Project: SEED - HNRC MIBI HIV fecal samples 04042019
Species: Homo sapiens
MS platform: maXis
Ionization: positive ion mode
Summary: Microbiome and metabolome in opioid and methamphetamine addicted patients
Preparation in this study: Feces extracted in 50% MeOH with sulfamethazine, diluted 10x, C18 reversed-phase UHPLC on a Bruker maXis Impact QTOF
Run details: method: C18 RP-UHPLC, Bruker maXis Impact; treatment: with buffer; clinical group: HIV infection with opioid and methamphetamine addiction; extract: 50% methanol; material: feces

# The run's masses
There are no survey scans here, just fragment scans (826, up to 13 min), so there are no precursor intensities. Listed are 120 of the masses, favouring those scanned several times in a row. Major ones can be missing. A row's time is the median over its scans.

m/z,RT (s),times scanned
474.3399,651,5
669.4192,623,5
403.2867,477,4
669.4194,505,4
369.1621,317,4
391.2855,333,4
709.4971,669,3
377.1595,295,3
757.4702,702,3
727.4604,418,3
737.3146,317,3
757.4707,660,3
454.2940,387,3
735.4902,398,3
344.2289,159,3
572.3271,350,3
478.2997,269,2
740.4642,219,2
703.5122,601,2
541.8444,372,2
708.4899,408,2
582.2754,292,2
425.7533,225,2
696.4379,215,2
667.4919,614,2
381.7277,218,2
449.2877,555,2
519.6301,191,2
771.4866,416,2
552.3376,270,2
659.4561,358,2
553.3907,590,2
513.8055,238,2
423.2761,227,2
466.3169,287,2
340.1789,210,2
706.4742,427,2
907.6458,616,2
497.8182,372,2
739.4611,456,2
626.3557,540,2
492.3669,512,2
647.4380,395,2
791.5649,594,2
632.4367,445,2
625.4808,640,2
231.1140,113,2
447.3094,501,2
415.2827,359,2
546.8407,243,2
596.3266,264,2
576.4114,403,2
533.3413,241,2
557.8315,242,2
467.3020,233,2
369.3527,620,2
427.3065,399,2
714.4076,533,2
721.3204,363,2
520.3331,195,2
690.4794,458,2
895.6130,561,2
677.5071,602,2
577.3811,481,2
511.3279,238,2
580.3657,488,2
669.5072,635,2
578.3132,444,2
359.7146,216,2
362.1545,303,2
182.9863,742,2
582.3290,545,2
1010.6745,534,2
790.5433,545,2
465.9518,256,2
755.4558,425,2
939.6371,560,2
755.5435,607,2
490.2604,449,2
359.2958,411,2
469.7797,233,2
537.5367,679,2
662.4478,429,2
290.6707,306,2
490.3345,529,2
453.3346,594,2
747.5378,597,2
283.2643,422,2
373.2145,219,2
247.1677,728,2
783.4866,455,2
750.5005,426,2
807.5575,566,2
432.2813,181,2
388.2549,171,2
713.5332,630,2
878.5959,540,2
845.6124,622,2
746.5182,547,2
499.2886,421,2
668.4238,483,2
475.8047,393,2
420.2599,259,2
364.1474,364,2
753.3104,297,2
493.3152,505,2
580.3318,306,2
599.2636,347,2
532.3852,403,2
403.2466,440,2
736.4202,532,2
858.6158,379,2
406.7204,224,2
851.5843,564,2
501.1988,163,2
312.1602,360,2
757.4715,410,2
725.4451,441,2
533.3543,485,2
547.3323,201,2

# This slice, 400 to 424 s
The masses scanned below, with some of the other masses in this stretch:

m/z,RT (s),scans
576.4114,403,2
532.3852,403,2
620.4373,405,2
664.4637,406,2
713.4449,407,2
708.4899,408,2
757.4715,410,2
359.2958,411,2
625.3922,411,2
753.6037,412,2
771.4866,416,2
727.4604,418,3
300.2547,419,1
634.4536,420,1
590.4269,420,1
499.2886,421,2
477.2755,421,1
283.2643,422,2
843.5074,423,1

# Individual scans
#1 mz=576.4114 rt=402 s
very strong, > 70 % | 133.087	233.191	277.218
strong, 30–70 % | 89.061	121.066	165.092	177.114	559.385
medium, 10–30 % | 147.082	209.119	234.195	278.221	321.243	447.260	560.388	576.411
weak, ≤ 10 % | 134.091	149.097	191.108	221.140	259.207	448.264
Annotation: [M+NH4]+ of C30H54O9; best candidate, uncertain: Anapoe-X-114, CC(C)(C)CC(C)(C)c1ccc(OCCOCCOCCOCCOCCOCCOCCOCCO)cc1. Estimated probability 0.59. Likely class: Benzene and substituted derivatives.
Structure candidates for C30H54O9 [M+NH4]+, most likely first: Anapoe-X-114, CC(C)(C)CC(C)(C)c1ccc(OCCOCCOCCOCCOCCOCCOCCOCCO)cc1: 0.59; something else: 0.41
Annotated peaks: m/z 576.411 precursor; m/z 559.385 C30H55O9+; m/z 447.260 C22H39O9+; m/z 277.218 C18H29O2+; m/z 259.207 C18H27O+; m/z 233.191 C16H25O+; m/z 221.140 C10H21O5+; m/z 209.119 C12H17O3+; m/z 191.108 C12H15O2+; m/z 177.114 C8H17O4+; m/z 165.092 C10H13O2+; m/z 149.097 C10H13O+; m/z 147.082 C10H11O+; m/z 133.087 C6H13O3+; m/z 121.066 C8H9O+; m/z 89.061 C4H9O2+

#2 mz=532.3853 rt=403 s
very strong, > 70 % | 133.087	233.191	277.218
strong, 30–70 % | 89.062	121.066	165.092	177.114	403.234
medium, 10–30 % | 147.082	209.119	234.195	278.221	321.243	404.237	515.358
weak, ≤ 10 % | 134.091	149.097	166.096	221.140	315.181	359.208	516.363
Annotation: [M+NH4]+ of C28H50O8, probably CC(C)(C)CC(C)(C)c1ccc(OCCOCCOCCOCCOCCOCCOCCO)cc1. Estimated probability 0.76.
Structure candidates for C28H50O8 [M+NH4]+, most likely first: CC(C)(C)CC(C)(C)c1ccc(OCCOCCOCCOCCOCCOCCOCCO)cc1: 0.76; something else: 0.24
Annotated peaks: m/z 515.358 C28H51O8+; m/z 403.234 C20H35O8+; m/z 359.208 C18H31O7+; m/z 315.181 C16H27O6+; m/z 277.218 C18H29O2+; m/z 233.191 C16H25O+; m/z 209.119 C12H17O3+; m/z 165.092 C10H13O2+; m/z 149.097 C10H13O+; m/z 147.082 C10H11O+; m/z 121.066 C8H9O+

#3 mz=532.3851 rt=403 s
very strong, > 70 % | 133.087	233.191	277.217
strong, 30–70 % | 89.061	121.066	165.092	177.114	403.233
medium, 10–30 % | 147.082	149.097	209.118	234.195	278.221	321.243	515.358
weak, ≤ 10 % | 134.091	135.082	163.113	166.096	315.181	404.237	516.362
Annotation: [M+NH4]+ of C28H50O8, probably CC(C)(C)CC(C)(C)c1ccc(OCCOCCOCCOCCOCCOCCOCCO)cc1. Estimated probability 0.76. Likely class: Benzene and substituted derivatives.
Structure candidates for C28H50O8 [M+NH4]+, most likely first: CC(C)(C)CC(C)(C)c1ccc(OCCOCCOCCOCCOCCOCCOCCO)cc1: 0.76; something else: 0.24
Annotated peaks: m/z 403.233 C20H35O8+; m/z 315.181 C16H27O6+; m/z 277.217 C18H29O2+; m/z 233.191 C16H25O+; m/z 209.118 C12H17O3+; m/z 165.092 C10H13O2+; m/z 163.113 C11H15O+; m/z 149.097 C10H13O+; m/z 147.082 C10H11O+; m/z 135.082 C9H11O+; m/z 121.066 C8H9O+

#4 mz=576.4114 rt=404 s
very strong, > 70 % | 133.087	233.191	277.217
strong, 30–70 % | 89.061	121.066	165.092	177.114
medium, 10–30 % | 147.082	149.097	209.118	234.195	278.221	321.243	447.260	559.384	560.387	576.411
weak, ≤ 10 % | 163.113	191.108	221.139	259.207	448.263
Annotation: [M+NH4]+ of C30H54O9; best candidate, uncertain: Anapoe-X-114, CC(C)(C)CC(C)(C)c1ccc(OCCOCCOCCOCCOCCOCCOCCOCCO)cc1. Estimated probability 0.59.
Structure candidates for C30H54O9 [M+NH4]+, most likely first: Anapoe-X-114, CC(C)(C)CC(C)(C)c1ccc(OCCOCCOCCOCCOCCOCCOCCOCCO)cc1: 0.59; something else: 0.41
Annotated peaks: m/z 576.411 precursor; m/z 559.384 C30H55O9+; m/z 447.260 C22H39O9+; m/z 277.217 C18H29O2+; m/z 259.207 C18H27O+; m/z 233.191 C16H25O+; m/z 221.139 C10H21O5+; m/z 209.118 C12H17O3+; m/z 191.108 C12H15O2+; m/z 177.114 C8H17O4+; m/z 165.092 C10H13O2+; m/z 163.113 C11H15O+; m/z 149.097 C10H13O+; m/z 147.082 C10H11O+; m/z 133.087 C6H13O3+; m/z 121.066 C8H9O+; m/z 89.061 C4H9O2+

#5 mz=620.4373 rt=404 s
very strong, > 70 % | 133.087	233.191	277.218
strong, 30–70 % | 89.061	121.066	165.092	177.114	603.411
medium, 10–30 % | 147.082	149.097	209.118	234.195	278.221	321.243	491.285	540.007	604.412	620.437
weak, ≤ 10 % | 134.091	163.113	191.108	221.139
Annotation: [M+NH4]+ of C32H58O10; best candidate, uncertain: Igepal CA, CC(C)(C)CC(C)(C)c1ccc(OCCOCCOCCOCCOCCOCCOCCOCCOCCO)cc1. Estimated probability 0.57. Likely class: Benzene and substituted derivatives.
Structure candidates for C32H58O10 [M+NH4]+, most likely first: Igepal CA, CC(C)(C)CC(C)(C)c1ccc(OCCOCCOCCOCCOCCOCCOCCOCCOCCO)cc1: 0.57; CCCCCCCCc1ccc(OCCOCCOCCOCCOCCOCCOCCOCCOCCO)cc1: 0.13; something else: 0.30
Annotated peaks: m/z 620.437 precursor; m/z 603.411 C32H59O10+; m/z 321.243 C20H33O3+; m/z 277.218 C18H29O2+; m/z 233.191 C16H25O+; m/z 221.139 C10H21O5+; m/z 209.118 C12H17O3+; m/z 191.108 C12H15O2+; m/z 177.114 C8H17O4+; m/z 165.092 C10H13O2+; m/z 163.113 C11H15O+; m/z 149.097 C10H13O+; m/z 147.082 C10H11O+; m/z 133.087 C6H13O3+; m/z 121.066 C8H9O+; m/z 89.061 C4H9O2+

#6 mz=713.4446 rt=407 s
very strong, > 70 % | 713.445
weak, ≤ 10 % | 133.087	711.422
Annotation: Ion C36H66NaO12+, likely [M+Na]+ of C36H66O12; structure open. This ion alone may not settle the call. Estimated probability 0.91.
Annotated peaks: m/z 713.445 precursor; m/z 133.087 C6H13O3+

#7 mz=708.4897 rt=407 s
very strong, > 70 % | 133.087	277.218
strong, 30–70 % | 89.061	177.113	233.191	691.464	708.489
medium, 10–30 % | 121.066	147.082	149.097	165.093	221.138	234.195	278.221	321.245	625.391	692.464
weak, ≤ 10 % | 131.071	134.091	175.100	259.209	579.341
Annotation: Ion C36H70NO12+, likely [M+NH4]+ of C36H66O12; structure open. Estimated probability 0.87.
Structure candidates for C36H66O12 [M+NH4]+, most likely first: Octoxynol-11, CC(C)(C)CC(C)(C)c1ccc(OCCOCCOCCOCCOCCOCCOCCOCCOCCOCCOCCO)cc1: 0.41; CCCCCCCCc1ccc(OCCOCCOCCOCCOCCOCCOCCOCCOCCOCCOCCO)cc1: 0.20; something else: 0.39
Annotated peaks: m/z 708.489 precursor; m/z 691.464 C36H67O12+; m/z 579.341 C28H51O12+; m/z 321.245 C20H33O3+; m/z 277.218 C18H29O2+; m/z 259.209 C18H27O+; m/z 233.191 C16H25O+; m/z 177.113 C8H17O4+; m/z 165.093 C10H13O2+; m/z 149.097 C10H13O+; m/z 147.082 C10H11O+; m/z 133.087 C6H13O3+; m/z 131.071 C6H11O3+; m/z 121.066 C8H9O+; m/z 89.061 C4H9O2+

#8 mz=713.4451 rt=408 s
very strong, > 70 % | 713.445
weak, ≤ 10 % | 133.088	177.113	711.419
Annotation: Ion C36H66NaO12+, likely [M+Na]+ of C36H66O12; structure open. This ion alone may not settle the call. Estimated probability 0.91.
Annotated peaks: m/z 713.445 precursor; m/z 177.113 C8H17O4+; m/z 133.088 C6H13O3+

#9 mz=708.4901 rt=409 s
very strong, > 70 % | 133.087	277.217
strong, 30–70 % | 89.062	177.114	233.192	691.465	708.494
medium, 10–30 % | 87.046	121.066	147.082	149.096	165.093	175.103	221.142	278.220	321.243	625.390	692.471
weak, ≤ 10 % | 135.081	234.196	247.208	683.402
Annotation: Ion C36H70NO12+, likely [M+NH4]+ of C36H66O12; structure open. Estimated probability 0.87.
Structure candidates for C36H66O12 [M+NH4]+, most likely first: Octoxynol-11, CC(C)(C)CC(C)(C)c1ccc(OCCOCCOCCOCCOCCOCCOCCOCCOCCOCCOCCO)cc1: 0.40; CCCCCCCCc1ccc(OCCOCCOCCOCCOCCOCCOCCOCCOCCOCCOCCO)cc1: 0.20; something else: 0.40
Annotated peaks: m/z 708.494 precursor; m/z 691.465 C36H67O12+; m/z 321.243 C20H33O3+; m/z 277.217 C18H29O2+; m/z 247.208 C17H27O+; m/z 233.192 C16H25O+; m/z 221.142 C13H19NO2+•; m/z 177.114 C8H17O4+; m/z 165.093 C10H13O2+; m/z 149.096 C10H13O+; m/z 147.082 C10H11O+; m/z 135.081 C9H11O+; m/z 133.087 C6H13O3+; m/z 121.066 C8H9O+; m/z 89.062 C4H9O2+; m/z 87.046 C4H7O2+

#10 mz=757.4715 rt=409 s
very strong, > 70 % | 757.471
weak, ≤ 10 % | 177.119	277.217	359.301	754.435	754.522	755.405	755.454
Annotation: Ion formula probably C38H70NaO13+. This ion alone may not settle the call.

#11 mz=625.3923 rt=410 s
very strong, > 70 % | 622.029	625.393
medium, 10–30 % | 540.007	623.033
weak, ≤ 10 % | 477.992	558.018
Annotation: The ion is C32H58NaO10+. This ion alone may not settle the call. Much of the strong signal is not assigned to this ion.

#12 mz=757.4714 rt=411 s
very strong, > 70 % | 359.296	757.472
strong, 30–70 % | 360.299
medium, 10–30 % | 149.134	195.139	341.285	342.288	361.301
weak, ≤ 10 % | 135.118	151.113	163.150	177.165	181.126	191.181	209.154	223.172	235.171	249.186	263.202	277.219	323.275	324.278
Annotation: Ion C38H70NaO13+, likely [M+Na]+ of C38H70O13; structure open. This ion alone may not settle the call. Estimated probability 0.80.
Annotated peaks: m/z 757.472 precursor; m/z 277.219 C18H29O2+; m/z 235.171 C15H23O2+; m/z 223.172 C14H23O2+; m/z 195.139 C12H19O2+; m/z 191.181 C14H23+; m/z 177.165 C13H21+; m/z 163.150 C12H19+; m/z 151.113 C10H15O+; m/z 149.134 C11H17+; m/z 135.118 C10H15+

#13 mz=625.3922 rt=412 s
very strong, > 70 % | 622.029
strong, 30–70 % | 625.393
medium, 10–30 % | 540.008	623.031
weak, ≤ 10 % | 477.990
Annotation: The ion is C32H58NaO10+. This ion alone may not settle the call. Much of the strong signal is not assigned to this ion.

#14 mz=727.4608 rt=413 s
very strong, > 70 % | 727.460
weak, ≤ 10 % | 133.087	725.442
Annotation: Ion formula probably C37H68NaO12+. This scan alone may not settle the call.

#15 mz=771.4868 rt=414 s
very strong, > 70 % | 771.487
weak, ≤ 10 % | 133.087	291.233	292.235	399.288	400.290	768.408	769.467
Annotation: Ion formula probably C39H72NaO13+. This ion alone may not settle the call. Estimated probability 0.68.
Annotated peaks: m/z 771.487 precursor; m/z 399.288 C24H40NaO3+; m/z 133.087 C6H13O3+

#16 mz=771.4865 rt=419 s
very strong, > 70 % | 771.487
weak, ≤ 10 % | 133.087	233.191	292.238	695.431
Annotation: Tentatively CCCCCCCCCc1ccc(OCCOCCOCCOCCOCCOCCOCCOCCOCCOCCOCCOCCO)cc1 or a related isomer (C39H72O13, [M+Na]+). This ion alone may not settle the call. Estimated probability 0.51.
Annotated peaks: m/z 771.487 precursor; m/z 133.087 C6H13O3+

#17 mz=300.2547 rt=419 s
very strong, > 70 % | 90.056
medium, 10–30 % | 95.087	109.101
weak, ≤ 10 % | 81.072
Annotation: Tentatively Ala-C14:0, CCCCCCCCCCCCCC(=O)NC(C)C(=O)O or a related isomer (C17H33NO3, [M+H]+). Estimated probability 0.61. Likely class: Carboxylic acids and derivatives.
Structure candidates for C17H33NO3 [M+H]+, most likely first: Ala-C14:0, CCCCCCCCCCCCCC(=O)NC(C)C(=O)O: 0.27; 2-[methyl(tetradecanoyl)amino]acetic acid, CCCCCCCCCCCCCC(=O)N(C)CC(=O)O: 0.12; something else: 0.61
Annotated peaks: m/z 109.101 C8H13+; m/z 95.087 C7H11+; m/z 90.056 C3H8NO2+

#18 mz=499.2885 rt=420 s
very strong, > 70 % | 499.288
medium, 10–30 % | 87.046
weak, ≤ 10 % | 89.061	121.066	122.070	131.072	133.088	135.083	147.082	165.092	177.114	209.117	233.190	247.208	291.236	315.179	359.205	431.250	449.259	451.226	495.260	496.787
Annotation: Small ions: 89.061 C4H9O2+, 87.046 C4H7O2+.

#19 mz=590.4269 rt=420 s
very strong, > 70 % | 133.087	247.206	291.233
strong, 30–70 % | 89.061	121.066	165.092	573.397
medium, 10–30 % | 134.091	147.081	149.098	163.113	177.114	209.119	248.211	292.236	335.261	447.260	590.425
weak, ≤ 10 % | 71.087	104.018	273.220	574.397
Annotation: Tentatively CCCCCCCCCc1ccc(OCCOCCOCCOCCOCCOCCOCCOCCO)cc1 or a related isomer (C31H56O9, [M+NH4]+). Estimated probability 0.52. Likely class: Phenol ethers.
Structure candidates for C31H56O9 [M+NH4]+, most likely first: CCCCCCCCCc1ccc(OCCOCCOCCOCCOCCOCCOCCOCCO)cc1: 0.30; CCCCCCC(C)(C)c1ccc(OCCOCCOCCOCCOCCOCCOCCOCCO)cc1: 0.20; something else: 0.50
Annotated peaks: m/z 590.425 precursor; m/z 574.397 C30H56NO9+; m/z 447.260 C22H39O9+; m/z 291.233 C19H31O2+; m/z 247.206 C17H27O+; m/z 209.119 C12H17O3+; m/z 165.092 C10H13O2+; m/z 163.113 C11H15O+; m/z 149.098 C10H13O+; m/z 147.081 C10H11O+; m/z 121.066 C8H9O+; m/z 71.087 C5H11+

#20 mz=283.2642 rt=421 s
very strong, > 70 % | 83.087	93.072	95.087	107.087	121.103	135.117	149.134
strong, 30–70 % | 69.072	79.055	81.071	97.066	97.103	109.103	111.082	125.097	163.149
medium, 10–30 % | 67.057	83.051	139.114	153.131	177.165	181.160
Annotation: Ion C18H35O2+, likely [M+H]+ of C18H34O2; structure open. Estimated probability 0.86. Likely class: Fatty Acyls.
Annotated peaks: m/z 181.160 C12H21O+; m/z 149.134 C11H17+; m/z 139.114 C9H15O+; m/z 135.117 C10H15+; m/z 125.097 C8H13O+; m/z 121.103 C9H13+; m/z 111.082 C7H11O+; m/z 109.103 C8H13+; m/z 107.087 C8H11+; m/z 97.066 C6H9O+; m/z 95.087 C7H11+; m/z 93.072 C7H9+; m/z 83.087 C6H11+; m/z 83.051 C5H7O+; m/z 81.071 C6H9+; m/z 79.055 C6H7+

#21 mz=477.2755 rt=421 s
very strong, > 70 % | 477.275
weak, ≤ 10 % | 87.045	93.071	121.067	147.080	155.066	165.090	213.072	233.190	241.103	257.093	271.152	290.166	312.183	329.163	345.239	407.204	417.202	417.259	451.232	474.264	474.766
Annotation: Losses from the precursor: C2H4O2 to 417.259. Small ions: 121.067 C8H9O+, 93.071 C7H9+, 87.045 C4H7O2+.

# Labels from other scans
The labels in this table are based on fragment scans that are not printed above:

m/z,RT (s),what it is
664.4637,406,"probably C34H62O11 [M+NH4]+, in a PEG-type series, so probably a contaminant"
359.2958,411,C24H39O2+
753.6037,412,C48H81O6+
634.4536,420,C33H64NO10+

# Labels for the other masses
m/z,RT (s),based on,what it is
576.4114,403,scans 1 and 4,"tentatively Anapoe-X-114, C30H54O9 [M+NH4]+, usually a lab contaminant"
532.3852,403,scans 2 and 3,"likely CC(C)(C)CC(C)(C)c1ccc(OCCOCCOCCOCCOCCOCCOCCO)cc1, C28H50O8 [M+NH4]+, usually a lab contaminant"
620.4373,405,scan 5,"tentatively Igepal CA, C32H58O10 [M+NH4]+, usually a lab contaminant"
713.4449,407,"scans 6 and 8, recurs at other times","probably C36H66O12 [M+Na]+ (perhaps background, or a peak's tail)"
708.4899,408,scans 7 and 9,"probably C36H66O12 [M+NH4]+, in a PEG-type series, so probably a contaminant"
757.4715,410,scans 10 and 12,probably C38H70O13 [M+Na]+
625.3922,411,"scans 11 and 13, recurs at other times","probably C32H58NaO10+ (the spectrum may be mixed) (perhaps background, or a peak's tail)"
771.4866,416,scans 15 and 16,"tentatively CCCCCCCCCc1ccc(OCCOCCOCCOCCOCCOCCOCCOCCOCCOCCOCCOCCO)cc1 or an isomer, C39H72O13 [M+Na]+, usually a lab contaminant"
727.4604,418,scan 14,tentatively C37H68NaO12+
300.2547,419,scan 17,"tentatively Ala-C14:0 or an isomer, C17H33NO3 [M+H]+"
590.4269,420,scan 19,"tentatively CCCCCCCCCc1ccc(OCCOCCOCCOCCOCCOCCOCCOCCO)cc1 or an isomer, C31H56O9 [M+NH4]+, usually a lab contaminant"
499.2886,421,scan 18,unassigned
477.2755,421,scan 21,unassigned
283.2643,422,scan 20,probably C18H34O2 [M+H]+
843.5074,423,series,"likely a PEG-type polymer or detergent, in a series 44.026 Da apart in neutral mass"